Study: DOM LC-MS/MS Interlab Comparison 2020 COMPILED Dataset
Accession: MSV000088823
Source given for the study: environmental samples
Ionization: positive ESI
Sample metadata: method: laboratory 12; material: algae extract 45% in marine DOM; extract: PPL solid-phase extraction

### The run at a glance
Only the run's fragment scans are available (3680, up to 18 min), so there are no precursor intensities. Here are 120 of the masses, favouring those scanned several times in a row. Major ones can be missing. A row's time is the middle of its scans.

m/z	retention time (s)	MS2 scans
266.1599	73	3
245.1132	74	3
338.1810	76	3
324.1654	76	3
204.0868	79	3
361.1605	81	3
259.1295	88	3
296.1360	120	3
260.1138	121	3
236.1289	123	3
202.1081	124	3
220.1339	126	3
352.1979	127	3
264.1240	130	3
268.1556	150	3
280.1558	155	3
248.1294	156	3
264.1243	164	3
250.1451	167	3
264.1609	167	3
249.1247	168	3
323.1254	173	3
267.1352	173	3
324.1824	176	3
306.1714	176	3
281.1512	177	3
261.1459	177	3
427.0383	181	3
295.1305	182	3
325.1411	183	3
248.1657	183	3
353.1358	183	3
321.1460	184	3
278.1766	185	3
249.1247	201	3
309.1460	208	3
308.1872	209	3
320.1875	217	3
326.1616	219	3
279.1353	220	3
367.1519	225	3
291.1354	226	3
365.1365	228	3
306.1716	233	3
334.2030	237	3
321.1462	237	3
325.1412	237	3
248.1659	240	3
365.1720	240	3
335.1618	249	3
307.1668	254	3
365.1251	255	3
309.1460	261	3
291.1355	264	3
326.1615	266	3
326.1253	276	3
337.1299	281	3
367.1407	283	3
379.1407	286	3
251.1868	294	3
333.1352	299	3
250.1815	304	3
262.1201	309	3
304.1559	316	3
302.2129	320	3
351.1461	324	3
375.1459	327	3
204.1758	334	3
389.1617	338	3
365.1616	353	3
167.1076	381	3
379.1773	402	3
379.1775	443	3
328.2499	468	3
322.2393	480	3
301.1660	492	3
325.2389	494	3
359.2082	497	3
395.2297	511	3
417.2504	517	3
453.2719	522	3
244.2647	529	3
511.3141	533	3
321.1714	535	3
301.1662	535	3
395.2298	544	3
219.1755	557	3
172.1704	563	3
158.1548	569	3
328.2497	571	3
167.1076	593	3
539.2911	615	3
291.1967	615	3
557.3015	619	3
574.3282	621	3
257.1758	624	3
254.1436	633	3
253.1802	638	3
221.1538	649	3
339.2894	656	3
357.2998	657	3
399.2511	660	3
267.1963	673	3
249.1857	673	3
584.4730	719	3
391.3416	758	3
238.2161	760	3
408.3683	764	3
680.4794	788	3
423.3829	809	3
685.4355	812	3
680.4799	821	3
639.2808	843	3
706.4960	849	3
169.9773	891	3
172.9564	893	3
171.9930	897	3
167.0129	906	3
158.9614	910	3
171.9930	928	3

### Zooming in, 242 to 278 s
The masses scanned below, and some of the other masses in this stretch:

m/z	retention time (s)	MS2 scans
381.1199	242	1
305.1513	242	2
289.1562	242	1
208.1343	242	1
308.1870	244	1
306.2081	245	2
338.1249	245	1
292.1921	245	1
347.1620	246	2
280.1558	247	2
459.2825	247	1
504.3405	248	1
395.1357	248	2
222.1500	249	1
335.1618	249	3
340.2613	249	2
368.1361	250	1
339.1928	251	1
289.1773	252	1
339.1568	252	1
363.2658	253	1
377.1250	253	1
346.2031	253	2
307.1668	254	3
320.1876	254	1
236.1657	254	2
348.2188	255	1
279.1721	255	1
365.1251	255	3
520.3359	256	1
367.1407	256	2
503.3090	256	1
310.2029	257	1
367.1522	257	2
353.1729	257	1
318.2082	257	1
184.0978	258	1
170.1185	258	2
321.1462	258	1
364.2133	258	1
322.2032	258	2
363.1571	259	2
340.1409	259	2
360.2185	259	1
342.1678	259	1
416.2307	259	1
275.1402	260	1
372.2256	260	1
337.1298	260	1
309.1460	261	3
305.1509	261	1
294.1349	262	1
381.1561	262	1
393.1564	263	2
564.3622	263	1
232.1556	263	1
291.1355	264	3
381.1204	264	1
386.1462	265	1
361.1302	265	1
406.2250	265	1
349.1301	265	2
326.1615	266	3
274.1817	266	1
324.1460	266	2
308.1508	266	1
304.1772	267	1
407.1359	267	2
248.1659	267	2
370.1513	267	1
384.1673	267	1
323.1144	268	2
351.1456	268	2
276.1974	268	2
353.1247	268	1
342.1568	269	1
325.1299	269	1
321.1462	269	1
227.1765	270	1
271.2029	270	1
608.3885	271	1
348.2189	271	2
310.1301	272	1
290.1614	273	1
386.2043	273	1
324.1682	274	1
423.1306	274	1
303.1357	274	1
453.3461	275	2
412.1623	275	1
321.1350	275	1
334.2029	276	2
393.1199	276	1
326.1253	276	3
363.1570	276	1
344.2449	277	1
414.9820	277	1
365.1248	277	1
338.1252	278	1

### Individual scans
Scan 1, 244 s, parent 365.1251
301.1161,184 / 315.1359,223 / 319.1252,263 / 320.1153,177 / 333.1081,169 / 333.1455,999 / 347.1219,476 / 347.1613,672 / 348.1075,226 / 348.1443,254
No annotation.

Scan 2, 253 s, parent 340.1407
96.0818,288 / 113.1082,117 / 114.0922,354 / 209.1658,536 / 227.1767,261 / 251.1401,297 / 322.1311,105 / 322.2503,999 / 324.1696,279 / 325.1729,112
Tentative composition C16H22NO7+. A better scan would help confirm this.

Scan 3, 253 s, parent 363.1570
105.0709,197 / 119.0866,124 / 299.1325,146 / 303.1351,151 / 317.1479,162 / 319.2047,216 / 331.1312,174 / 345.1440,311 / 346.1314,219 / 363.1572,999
Tentative composition C18H23N2O6+. A better scan would help confirm this.
Peak assignments:
  105.0709 C8H9+
  119.0866 C9H11+
  303.1351 C16H19N2O4+
  331.1312 C17H19N2O5+
  346.1314 C18H20NO6+
  363.1572 C18H23N2O6+ precursor

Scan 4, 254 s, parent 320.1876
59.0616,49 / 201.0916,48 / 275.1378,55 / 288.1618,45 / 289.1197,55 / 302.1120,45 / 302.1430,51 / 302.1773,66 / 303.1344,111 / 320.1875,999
Tentative composition C18H26NO4+.
Peak assignments:
  201.0916 C13H13O2+
  288.1618 C17H22NO3+
  302.1773 C18H24NO3+
  320.1875 C18H26NO4+ precursor

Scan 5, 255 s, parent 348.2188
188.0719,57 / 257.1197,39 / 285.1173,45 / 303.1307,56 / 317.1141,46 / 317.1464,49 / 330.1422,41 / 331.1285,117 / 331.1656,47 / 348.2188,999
Tentative composition C20H30NO4+.

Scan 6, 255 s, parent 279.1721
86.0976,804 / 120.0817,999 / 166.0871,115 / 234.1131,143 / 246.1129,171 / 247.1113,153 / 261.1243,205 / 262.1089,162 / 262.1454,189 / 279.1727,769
Likely formula C15H22N2O3 ([M+H]+, ion C15H23N2O3+). Class: Carboxylic acids and derivatives.
Peak assignments:
  86.0976 C5H12N+
  120.0817 C8H10N+
  166.0871 C9H12NO2+
  234.1131 C13H16NO3+
  262.1454 C15H20NO3+
  279.1727 C15H23N2O3+ precursor
Candidates for C15H22N2O3 [M+H]+, with the chance of each:
  H-Leu-Phe-OH, CC(C)CC(N)C(=O)NC(Cc1ccccc1)C(=O)O, p=31%
  H-Ile-Phe, CCC(C)C(N)C(=O)NC(Cc1ccccc1)C(=O)O, p=3%
  something else, p=66%

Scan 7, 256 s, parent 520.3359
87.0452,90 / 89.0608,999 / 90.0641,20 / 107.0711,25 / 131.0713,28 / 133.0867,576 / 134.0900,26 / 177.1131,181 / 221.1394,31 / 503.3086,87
Putatively undecaethylene glycol (C22H46O12, [M+NH4]+): OCCOCCOCCOCCOCCOCCOCCOCCOCCOCCOCCO.
Peak assignments:
  87.0452 C4H7O2+
  89.0608 C4H9O2+ (piece *CCOCCO)
  131.0713 C6H11O3+
  177.1131 C8H17O4+ (piece *CCOCCOCCOCCO)
  221.1394 C10H21O5+ (piece *CCOCCOCCOCCOCCO)
  503.3086 C22H47O12+

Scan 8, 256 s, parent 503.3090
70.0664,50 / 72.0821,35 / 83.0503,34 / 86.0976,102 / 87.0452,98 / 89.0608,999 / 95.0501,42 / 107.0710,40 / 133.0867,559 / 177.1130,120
Appears at about the same time as scan 7, and together they fit one molecule, C22H46O12, as [M+NH4]+ there and [M+H]+ here. Going by this scan only: Small ions: 89.0608 C4H9O2+, 87.0452 C4H7O2+, 86.0976 C5H12N+, 70.0664 C4H8N+. Possible markers: 89.0608 (polyethylene glycol unit).

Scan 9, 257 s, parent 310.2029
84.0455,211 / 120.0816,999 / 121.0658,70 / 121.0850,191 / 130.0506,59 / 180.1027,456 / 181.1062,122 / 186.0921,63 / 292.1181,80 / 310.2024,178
Composition C17H28NO4+; not identified further.
Peak assignments:
  84.0455 C4H6NO+
  120.0816 C8H10N+
  121.0658 C8H9O+
  130.0506 C5H8NO3+
  180.1027 C10H14NO2+
  310.2024 C17H28NO4+ precursor

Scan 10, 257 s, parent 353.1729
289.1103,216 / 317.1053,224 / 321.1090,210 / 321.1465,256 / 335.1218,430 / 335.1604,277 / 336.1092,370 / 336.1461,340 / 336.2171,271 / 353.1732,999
Tentative composition C20H26NaO4+. Another ion of the same compound would help confirm this.

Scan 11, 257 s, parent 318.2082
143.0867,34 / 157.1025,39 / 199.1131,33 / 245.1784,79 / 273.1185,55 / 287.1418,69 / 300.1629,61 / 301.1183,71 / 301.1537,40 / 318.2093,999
Composition C19H28NO3+; not identified further.
Peak assignments:
  143.0867 C11H11+
  157.1025 C12H13+
  199.1131 C14H15O+
  245.1784 C16H23NO+•
  318.2093 C19H28NO3+ precursor

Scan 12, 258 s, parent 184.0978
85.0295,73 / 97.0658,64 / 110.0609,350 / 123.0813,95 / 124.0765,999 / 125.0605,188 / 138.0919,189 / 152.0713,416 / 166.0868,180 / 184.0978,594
Likely formula C9H13NO3 ([M+H]+, ion C9H14NO3+).
Peak assignments:
  85.0295 C4H5O2+
  97.0658 C6H9O+
  110.0609 C6H8NO+
  124.0765 C7H10NO+
  125.0605 C7H9O2+
  138.0919 C8H12NO+
  152.0713 C8H10NO2+
  166.0868 C9H12NO2+
  184.0978 C9H14NO3+ precursor

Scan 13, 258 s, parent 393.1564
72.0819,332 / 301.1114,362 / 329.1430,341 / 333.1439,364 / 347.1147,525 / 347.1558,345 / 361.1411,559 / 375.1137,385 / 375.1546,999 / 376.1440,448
Precursor loses C2H6O to 347.1147. Small ions: 72.0819 C4H10N+.

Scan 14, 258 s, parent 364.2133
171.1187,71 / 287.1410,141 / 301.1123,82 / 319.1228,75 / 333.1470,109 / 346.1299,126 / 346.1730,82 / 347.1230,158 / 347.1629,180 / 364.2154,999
Tentative composition C20H30NO5+.

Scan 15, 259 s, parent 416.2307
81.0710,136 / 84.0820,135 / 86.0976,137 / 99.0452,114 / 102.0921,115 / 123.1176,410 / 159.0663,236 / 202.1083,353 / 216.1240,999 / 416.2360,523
Tentative formulas, best first: C20H34NO8+, score 0.66. Assuming C20H34NO8+: fragments: 216.1240 C10H18NO4+, 202.1083 C9H16NO4+, 159.0663 C7H11O4+, 123.1176 C9H15+, 99.0452 C5H7O2+, 81.0710 C6H9+.

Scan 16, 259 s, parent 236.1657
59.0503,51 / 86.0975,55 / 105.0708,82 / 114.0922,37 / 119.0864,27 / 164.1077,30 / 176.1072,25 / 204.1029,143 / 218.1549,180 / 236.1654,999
Composition C14H22NO2+; not identified further.
Peak assignments:
  59.0503 C3H7O+
  86.0975 C5H12N+
  105.0708 C8H9+
  114.0922 C6H12NO+
  119.0864 C9H11+
  164.1077 C10H14NO+
  176.1072 C11H14NO+
  218.1549 C14H20NO+
  236.1654 C14H22NO2+ precursor

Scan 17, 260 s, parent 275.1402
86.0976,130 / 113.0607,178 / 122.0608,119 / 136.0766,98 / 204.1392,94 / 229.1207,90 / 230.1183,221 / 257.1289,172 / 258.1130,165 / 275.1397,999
Tentative composition C15H19N2O3+.
Peak assignments:
  86.0976 C5H12N+
  113.0607 C6H9O2+
  122.0608 C7H8NO+
  136.0766 C8H10NO+
  204.1392 C13H18NO+
  230.1183 C14H16NO2+
  257.1289 C15H17N2O2+
  258.1130 C15H16NO3+
  275.1397 C15H19N2O3+ precursor

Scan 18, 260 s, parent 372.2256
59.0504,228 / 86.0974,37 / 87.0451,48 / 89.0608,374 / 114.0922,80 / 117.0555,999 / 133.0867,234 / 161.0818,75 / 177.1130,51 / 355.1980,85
Likely COC(=O)COCCOCCOCCOCCOCCOCCO (C15H30O9, [M+NH4]+).
Peak assignments:
  59.0504 C3H7O+
  87.0451 C4H7O2+
  89.0608 C4H9O2+ (piece *CCOCCO)
  117.0555 C5H9O3+
  161.0818 C7H13O4+
  177.1130 C8H17O4+ (piece *CCOCCOCCOCCO)
  355.1980 C15H31O9+
Candidates for C15H30O9 [M+NH4]+, with the chance of each:
  COC(=O)COCCOCCOCCOCCOCCOCCO, p=70%
  O=C(O)CCOCCOCCOCCOCCOCCOCCO, p=5%
  something else, p=25%

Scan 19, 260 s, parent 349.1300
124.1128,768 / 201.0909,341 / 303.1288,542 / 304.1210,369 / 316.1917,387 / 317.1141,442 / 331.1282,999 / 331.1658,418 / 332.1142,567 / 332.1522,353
Small ions: 124.1128 C8H14N+.

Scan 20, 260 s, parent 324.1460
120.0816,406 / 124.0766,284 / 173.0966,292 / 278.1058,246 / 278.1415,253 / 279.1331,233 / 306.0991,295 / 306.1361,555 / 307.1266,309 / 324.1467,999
Composition C16H22NO6+; not identified further.
Peak assignments:
  120.0816 C8H10N+
  124.0766 C7H10NO+
  173.0966 C12H13O+
  278.1415 C15H20NO4+
  306.1361 C16H20NO5+
  324.1467 C16H22NO6+ precursor

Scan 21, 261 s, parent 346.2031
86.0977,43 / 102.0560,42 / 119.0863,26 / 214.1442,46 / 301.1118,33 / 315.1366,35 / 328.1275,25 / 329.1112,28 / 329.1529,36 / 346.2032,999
Composition C20H28NO4+; not identified further.
Peak assignments:
  119.0863 C9H11+
  214.1442 C11H20NO3+
  346.2032 C20H28NO4+ precursor

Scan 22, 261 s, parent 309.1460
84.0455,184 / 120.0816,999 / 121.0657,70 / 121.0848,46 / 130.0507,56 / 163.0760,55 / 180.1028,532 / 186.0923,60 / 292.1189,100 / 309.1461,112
Likely formula C15H20N2O5 ([M+H]+, ion C15H21N2O5+).
Peak assignments:
  84.0455 C4H6NO+
  120.0816 C8H10N+
  121.0657 C8H9O+
  130.0507 C5H8NO3+
  163.0760 C10H11O2+
  180.1028 C10H14NO2+
  186.0923 C12H12NO+
  292.1189 C15H18NO5+
  309.1461 C15H21N2O5+ precursor
Candidates for C15H20N2O5 [M+H]+, with the chance of each:
  COC(=O)C(Cc1ccccc1)NC(=O)CCC(N)C(=O)O (in silico), p=23%
  something else, p=77%

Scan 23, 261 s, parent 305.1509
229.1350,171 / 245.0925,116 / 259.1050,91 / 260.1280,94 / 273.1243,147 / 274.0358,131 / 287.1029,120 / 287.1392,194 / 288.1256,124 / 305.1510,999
Composition C16H21N2O4+; not identified further.
Peak assignments:
  229.1350 C14H17N2O+
  245.0925 C13H13N2O3+
  273.1243 C15H17N2O3+
  287.1392 C16H19N2O3+
  288.1256 C16H18NO4+
  305.1510 C16H21N2O4+ precursor

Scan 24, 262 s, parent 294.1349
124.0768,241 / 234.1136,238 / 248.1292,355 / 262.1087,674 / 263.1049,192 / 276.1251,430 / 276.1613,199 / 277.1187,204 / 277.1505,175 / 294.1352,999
Composition C15H20NO5+; not identified further.
Peak assignments:
  124.0768 C7H10NO+
  234.1136 C13H16NO3+
  248.1292 C14H18NO3+
  262.1087 C14H16NO4+
  276.1251 C15H18NO4+
  294.1352 C15H20NO5+ precursor

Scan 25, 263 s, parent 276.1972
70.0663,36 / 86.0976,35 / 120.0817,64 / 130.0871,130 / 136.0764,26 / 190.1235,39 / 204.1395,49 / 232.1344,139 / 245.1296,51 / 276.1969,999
Composition C17H26NO2+; not identified further.
Peak assignments:
  70.0663 C4H8N+
  86.0976 C5H12N+
  120.0817 C8H10N+
  130.0871 C6H12NO2+
  136.0764 C8H10NO+
  190.1235 C12H16NO+
  204.1395 C13H18NO+
  232.1344 C14H18NO2+
  276.1969 C17H26NO2+ precursor

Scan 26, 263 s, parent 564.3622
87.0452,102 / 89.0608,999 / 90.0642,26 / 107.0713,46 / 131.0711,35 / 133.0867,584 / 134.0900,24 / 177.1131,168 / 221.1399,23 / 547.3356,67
dodecaethylene glycol, C24H50O13, [M+NH4]+, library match (level 2). SMILES OCCOCCOCCOCCOCCOCCOCCOCCOCCOCCOCCOCCO.
Peak assignments:
  87.0452 C4H7O2+
  89.0608 C4H9O2+ (piece *CCOCCO)
  131.0711 C6H11O3+
  177.1131 C8H17O4+ (piece *CCOCCOCCOCCO)
  221.1399 C10H21O5+ (piece *CCOCCOCCOCCOCCO)
  547.3356 C24H51O13+

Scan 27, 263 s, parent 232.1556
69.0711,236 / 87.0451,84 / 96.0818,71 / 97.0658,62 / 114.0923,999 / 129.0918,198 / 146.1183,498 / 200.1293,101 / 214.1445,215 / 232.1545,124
Composition C11H22NO4+; not identified further.
Peak assignments:
  69.0711 C5H9+
  87.0451 C4H7O2+
  96.0818 C6H10N+
  97.0658 C6H9O+
  114.0923 C6H12NO+
  129.0918 C7H13O2+
  146.1183 C7H16NO2+
  200.1293 C10H18NO3+
  214.1445 C11H20NO3+
  232.1545 C11H22NO4+ precursor

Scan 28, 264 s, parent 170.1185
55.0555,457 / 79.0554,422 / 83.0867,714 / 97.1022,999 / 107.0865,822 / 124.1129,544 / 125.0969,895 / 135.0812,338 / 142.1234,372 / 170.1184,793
Composition C9H16NO2+; not identified further.
Peak assignments:
  55.0555 C4H7+
  79.0554 C6H7+
  83.0867 C6H11+
  97.1022 C7H13+
  107.0865 C8H11+
  124.1129 C8H14N+
  125.0969 C8H13O+
  142.1234 C8H16NO+
  170.1184 C9H16NO2+ precursor
Candidates for C9H17NO3 [M+H-H2O]+, with the chance of each:
  9-amino-9-oxononanoic acid, NC(=O)CCCCCCCC(=O)O, p=10%
  something else, p=90%

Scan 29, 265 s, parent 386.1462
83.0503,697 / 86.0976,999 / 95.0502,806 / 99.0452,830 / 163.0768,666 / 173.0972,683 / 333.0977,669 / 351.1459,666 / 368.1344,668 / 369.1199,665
Composition C17H24NO9+; not identified further.
Peak assignments:
  83.0503 C5H7O+
  95.0502 C6H7O+
  99.0452 C5H7O2+
  163.0768 C10H11O2+
  173.0972 C12H13O+
  333.0977 C17H17O7+
  368.1344 C17H22NO8+
  369.1199 C17H21O9+

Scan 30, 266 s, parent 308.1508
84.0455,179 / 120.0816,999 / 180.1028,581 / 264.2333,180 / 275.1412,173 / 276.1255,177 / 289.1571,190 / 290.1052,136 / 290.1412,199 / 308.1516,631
Likely formula C16H21NO5 ([M+H]+, ion C16H22NO5+). Class: Carboxylic acids and derivatives.
Peak assignments:
  84.0455 C4H6NO+
  120.0816 C8H10N+
  180.1028 C10H14NO2+
  276.1255 C15H18NO4+
  290.1412 C16H20NO4+
  308.1516 C16H22NO5+ precursor

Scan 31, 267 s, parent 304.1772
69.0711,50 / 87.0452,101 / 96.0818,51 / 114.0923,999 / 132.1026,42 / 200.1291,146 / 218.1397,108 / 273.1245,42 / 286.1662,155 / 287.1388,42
Likely formula C14H25NO6 ([M+H]+, ion C14H26NO6+).
Peak assignments:
  69.0711 C5H9+
  87.0452 C4H7O2+
  96.0818 C6H10N+
  114.0923 C6H12NO+
  132.1026 C6H14NO2+
  200.1291 C10H18NO3+
  218.1397 C10H20NO4+
  286.1662 C14H24NO5+

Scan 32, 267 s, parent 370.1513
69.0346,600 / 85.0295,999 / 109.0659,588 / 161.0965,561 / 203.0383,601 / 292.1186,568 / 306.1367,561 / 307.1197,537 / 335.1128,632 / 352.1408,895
Composition C17H24NO8+; not identified further.
Peak assignments:
  69.0346 C4H5O+
  85.0295 C4H5O2+
  109.0659 C7H9O+
  161.0965 C11H13O+
  292.1186 C15H18NO5+
  306.1367 C16H20NO5+
  307.1197 C16H19O6+
  335.1128 C17H19O7+
  352.1408 C17H22NO7+

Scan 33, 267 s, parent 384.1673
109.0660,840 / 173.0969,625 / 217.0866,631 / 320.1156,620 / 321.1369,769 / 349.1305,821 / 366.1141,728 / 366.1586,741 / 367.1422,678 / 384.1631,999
Composition C18H26NO8+; not identified further.
Peak assignments:
  109.0660 C7H9O+
  173.0969 C12H13O+
  217.0866 C13H13O3+
  320.1156 C16H18NO6+
  321.1369 C17H21O6+
  349.1305 C18H21O7+
  366.1586 C18H24NO7+
  367.1422 C18H23O8+
  384.1631 C18H26NO8+ precursor

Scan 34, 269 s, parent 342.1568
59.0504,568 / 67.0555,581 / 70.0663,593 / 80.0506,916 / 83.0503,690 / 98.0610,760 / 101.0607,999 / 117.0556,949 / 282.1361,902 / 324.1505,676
Composition C16H24NO7+; not identified further.
Peak assignments:
  59.0504 C3H7O+
  67.0555 C5H7+
  70.0663 C4H8N+
  80.0506 C5H6N+
  83.0503 C5H7O+
  98.0610 C5H8NO+
  101.0607 C5H9O2+
  117.0556 C5H9O3+
  282.1361 C14H20NO5+

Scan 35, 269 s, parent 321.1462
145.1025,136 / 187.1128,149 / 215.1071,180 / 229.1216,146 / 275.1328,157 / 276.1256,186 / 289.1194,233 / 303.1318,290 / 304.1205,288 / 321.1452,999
Tentative composition C16H21N2O5+. A better scan would help confirm this.
Peak assignments:
  145.1025 C11H13+
  187.1128 C13H15O+
  215.1071 C14H15O2+
  276.1256 C15H18NO4+
  289.1194 C15H17N2O4+
  304.1205 C16H18NO5+
  321.1452 C16H21N2O5+ precursor
Candidates for C16H20N2O5 [M+H]+, with the chance of each:
  Cn1c(O)c(C=C2CC3(CCCCC3)OC2=O)c(=O)n(C)c1=O, p=14%
  CC1CCC2C(OC(=O)C23CCN=N3)C(C)(O)C12C=CC(=O)O2, p=5%
  something else, p=81%

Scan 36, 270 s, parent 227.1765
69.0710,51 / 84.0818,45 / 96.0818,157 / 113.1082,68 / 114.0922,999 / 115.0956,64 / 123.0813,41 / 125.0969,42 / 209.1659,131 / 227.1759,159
Composition C12H23N2O2+; not identified further.
Peak assignments:
  69.0710 C5H9+
  84.0818 C5H10N+
  96.0818 C6H10N+
  113.1082 C6H13N2+
  114.0922 C6H12NO+
  125.0969 C8H13O+
  209.1659 C12H21N2O+
  227.1759 C12H23N2O2+ precursor

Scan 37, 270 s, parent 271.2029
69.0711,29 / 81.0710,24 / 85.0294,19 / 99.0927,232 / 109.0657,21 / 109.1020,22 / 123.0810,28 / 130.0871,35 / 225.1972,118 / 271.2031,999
Likely formula C14H26N2O3 ([M+H]+, ion C14H27N2O3+).
Peak assignments:
  69.0711 C5H9+
  81.0710 C6H9+
  85.0294 C4H5O2+
  99.0927 C5H11N2+
  109.0657 C7H9O+
  109.1020 C8H13+
  130.0871 C6H12NO2+
  225.1972 C13H25N2O+
  271.2031 C14H27N2O3+ precursor

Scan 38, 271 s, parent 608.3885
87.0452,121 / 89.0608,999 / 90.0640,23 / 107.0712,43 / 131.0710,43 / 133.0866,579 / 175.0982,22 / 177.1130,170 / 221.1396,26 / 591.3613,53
Formula C26H54O14, ion [M+NH4]+. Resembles HO-PEG13-OH (OCCOCCOCCOCCOCCOCCOCCOCCOCCOCCOCCOCCOCCO) but not peak for peak; possibly an isomer.
Peak assignments:
  87.0452 C4H7O2+
  89.0608 C4H9O2+
  177.1130 C8H17O4+
  221.1396 C10H21O5+

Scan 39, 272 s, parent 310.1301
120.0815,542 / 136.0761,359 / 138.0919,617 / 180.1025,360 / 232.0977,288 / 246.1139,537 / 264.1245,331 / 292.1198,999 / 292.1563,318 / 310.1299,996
Likely formula C15H19NO6 ([M+H]+, ion C15H20NO6+).
Peak assignments:
  120.0815 C8H10N+
  136.0761 C8H10NO+
  138.0919 C8H12NO+
  180.1025 C10H14NO2+
  232.0977 C13H14NO3+
  246.1139 C14H16NO3+
  264.1245 C14H18NO4+
  292.1198 C15H18NO5+
  310.1299 C15H20NO6+ precursor

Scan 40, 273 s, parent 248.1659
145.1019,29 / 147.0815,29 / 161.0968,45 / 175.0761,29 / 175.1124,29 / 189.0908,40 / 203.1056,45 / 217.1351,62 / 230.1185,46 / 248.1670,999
Composition C15H22NO2+; not identified further.
Peak assignments:
  145.1019 C11H13+
  147.0815 C10H11O+
  161.0968 C11H13O+
  175.0761 C11H11O2+
  175.1124 C12H15O+
  248.1670 C15H22NO2+ precursor

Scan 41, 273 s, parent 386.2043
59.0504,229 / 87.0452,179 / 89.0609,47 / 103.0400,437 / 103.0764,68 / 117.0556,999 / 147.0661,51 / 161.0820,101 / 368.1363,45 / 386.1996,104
Likely formula C15H28O10 ([M+NH4]+, ion C15H32NO10+).
Peak assignments:
  59.0504 C3H7O+
  87.0452 C4H7O2+
  89.0609 C4H9O2+
  103.0400 C4H7O3+
  103.0764 C5H11O2+
  117.0556 C5H9O3+
  147.0661 C6H11O4+
  161.0820 C7H13O4+
Candidates for C15H28O10 [M+NH4]+, with the chance of each:
  COC(=O)COCCOCCOCCOCCOCCOCC(=O)O, p=20%
  something else, p=80%

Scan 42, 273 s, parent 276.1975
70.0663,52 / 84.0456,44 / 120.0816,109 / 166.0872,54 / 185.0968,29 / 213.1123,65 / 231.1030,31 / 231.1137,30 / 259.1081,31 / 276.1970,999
[M+H]+ of C17H25NO2; probably CCCCCC=CCNC(Cc1ccccc1)C(=O)O or a near isomer.
Peak assignments:
  70.0663 C4H8N+
  84.0456 C4H6NO+
  120.0816 C8H10N+
  166.0872 C9H12NO2+
  276.1970 C17H26NO2+ precursor
Candidates for C17H25NO2 [M+H]+, with the chance of each:
  CCCCCC=CCNC(Cc1ccccc1)C(=O)O, p=41%
  something else, p=59%

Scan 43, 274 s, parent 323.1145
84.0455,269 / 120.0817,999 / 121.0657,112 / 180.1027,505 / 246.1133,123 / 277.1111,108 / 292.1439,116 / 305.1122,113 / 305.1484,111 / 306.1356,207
Small ions: 121.0657 C8H9O+, 120.0817 C8H10N+, 84.0455 C4H6NO+. Possible markers: 120.0817 (phenylalanine immonium), 84.0455 (glutamate or glutamine fragment).

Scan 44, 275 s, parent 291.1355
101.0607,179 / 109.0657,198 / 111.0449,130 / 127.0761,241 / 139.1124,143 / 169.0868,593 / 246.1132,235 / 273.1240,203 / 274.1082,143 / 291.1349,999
Composition C15H19N2O4+; not identified further.
Peak assignments:
  101.0607 C5H9O2+
  109.0657 C7H9O+
  111.0449 C6H7O2+
  127.0761 C7H11O2+
  139.1124 C9H15O+
  169.0868 C9H13O3+
  246.1132 C14H16NO3+
  273.1240 C15H17N2O3+
  274.1082 C15H16NO4+
  291.1349 C15H19N2O4+ precursor

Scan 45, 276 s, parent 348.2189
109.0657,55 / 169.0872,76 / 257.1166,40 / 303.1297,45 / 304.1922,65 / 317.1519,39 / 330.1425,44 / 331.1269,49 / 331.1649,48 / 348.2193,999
Composition C20H30NO4+; not identified further.
Peak assignments:
  109.0657 C7H9O+
  169.0872 C9H13O3+
  304.1922 C18H26NO3+
  348.2193 C20H30NO4+ precursor

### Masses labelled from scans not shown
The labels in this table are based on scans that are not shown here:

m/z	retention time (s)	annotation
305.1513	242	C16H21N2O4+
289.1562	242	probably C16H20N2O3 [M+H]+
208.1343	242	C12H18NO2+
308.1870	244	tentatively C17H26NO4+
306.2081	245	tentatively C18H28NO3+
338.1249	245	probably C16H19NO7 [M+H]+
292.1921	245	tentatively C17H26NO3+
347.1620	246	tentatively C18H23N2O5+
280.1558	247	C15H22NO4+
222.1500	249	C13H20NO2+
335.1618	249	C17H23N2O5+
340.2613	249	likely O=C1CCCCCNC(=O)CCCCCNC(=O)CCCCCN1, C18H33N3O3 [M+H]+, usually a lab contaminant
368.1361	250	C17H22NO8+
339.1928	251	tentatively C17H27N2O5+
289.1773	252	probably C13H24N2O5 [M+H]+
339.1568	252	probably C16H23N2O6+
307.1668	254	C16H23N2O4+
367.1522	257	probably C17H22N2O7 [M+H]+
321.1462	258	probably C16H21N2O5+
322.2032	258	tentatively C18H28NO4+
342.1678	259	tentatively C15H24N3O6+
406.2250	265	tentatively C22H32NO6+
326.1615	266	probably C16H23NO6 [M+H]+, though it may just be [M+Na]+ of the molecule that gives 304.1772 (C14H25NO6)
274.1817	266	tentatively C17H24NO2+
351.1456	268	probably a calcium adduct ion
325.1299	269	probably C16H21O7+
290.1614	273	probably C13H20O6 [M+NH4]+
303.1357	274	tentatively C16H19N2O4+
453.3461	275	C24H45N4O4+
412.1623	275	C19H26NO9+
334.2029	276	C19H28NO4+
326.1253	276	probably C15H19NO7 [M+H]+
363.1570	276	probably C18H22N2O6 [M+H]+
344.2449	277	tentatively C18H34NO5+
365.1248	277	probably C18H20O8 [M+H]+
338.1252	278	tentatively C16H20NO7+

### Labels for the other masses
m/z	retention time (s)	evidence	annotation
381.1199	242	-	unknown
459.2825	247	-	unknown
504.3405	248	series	probably an ethoxylated polymer, in a series 44.026 Da apart in neutral mass
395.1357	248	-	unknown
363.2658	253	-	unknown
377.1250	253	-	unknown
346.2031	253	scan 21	C20H28NO4+
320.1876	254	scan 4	tentatively C18H26NO4+
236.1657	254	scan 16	C14H22NO2+
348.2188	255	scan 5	tentatively C20H30NO4+
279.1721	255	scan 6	probably C15H22N2O3 [M+H]+
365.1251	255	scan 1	unknown
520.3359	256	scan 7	putatively undecaethylene glycol, C22H46O12 [M+NH4]+, usually a lab contaminant
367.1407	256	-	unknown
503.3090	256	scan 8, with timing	probably [M+H]+ of the molecule that gives 520.3359 (putatively undecaethylene glycol), usually a lab contaminant
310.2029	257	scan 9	C17H28NO4+
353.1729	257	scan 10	tentatively C20H26NaO4+
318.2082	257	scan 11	C19H28NO3+
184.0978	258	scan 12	probably C9H13NO3 [M+H]+
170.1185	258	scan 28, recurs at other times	C9H16NO2+ (perhaps background, or a peak's tail)
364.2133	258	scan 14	tentatively C20H30NO5+
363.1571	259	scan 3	tentatively C18H23N2O6+
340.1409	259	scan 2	tentatively C16H22NO7+
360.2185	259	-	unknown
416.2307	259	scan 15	unknown
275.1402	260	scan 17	tentatively C15H19N2O3+
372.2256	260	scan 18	likely COC(=O)COCCOCCOCCOCCOCCOCCO, C15H30O9 [M+NH4]+, usually a lab contaminant
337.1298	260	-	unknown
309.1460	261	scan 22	probably C15H20N2O5 [M+H]+
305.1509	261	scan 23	C16H21N2O4+
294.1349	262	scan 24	C15H20NO5+
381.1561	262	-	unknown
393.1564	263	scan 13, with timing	probably [M+K]+ of the molecule that gives 372.2256 (likely COC(=O)COCCOCCOCCOCCOCCOCCO), usually a lab contaminant
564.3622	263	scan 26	putatively dodecaethylene glycol, C24H50O13 [M+NH4]+, usually a lab contaminant
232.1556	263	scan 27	C11H22NO4+
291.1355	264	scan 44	C15H19N2O4+
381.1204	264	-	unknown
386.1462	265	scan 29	C17H24NO9+
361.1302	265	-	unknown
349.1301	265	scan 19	unknown
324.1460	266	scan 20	C16H22NO6+
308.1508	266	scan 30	probably C16H21NO5 [M+H]+
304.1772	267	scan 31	probably C14H25NO6 [M+H]+
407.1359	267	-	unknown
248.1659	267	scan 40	C15H22NO2+
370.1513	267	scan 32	C17H24NO8+
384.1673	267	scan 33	C18H26NO8+
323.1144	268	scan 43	unknown
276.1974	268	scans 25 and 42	likely CCCCCC=CCNC(Cc1ccccc1)C(=O)O or an isomer, C17H25NO2 [M+H]+
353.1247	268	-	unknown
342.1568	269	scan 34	C16H24NO7+
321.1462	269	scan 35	tentatively C16H21N2O5+
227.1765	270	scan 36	C12H23N2O2+
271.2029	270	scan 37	probably C14H26N2O3 [M+H]+
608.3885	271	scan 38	tentatively HO-PEG13-OH or an isomer, C26H54O14 [M+NH4]+, usually a lab contaminant
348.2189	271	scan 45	C20H30NO4+
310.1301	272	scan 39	probably C15H19NO6 [M+H]+
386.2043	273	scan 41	probably C15H28O10 [M+NH4]+
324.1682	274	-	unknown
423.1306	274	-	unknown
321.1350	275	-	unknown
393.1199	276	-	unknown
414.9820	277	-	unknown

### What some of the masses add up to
- At 256 s, 2 masses probably come from one molecule, putatively undecaethylene glycol (C22H46O12), usually a lab contaminant: 520.3359 [M+NH4]+ and 503.3090 [M+H]+.
- At 260 s, 2 masses probably come from one molecule, likely COC(=O)COCCOCCOCCOCCOCCOCCO (C15H30O9), usually a lab contaminant: 372.2256 [M+NH4]+ and 393.1564 [M+K]+.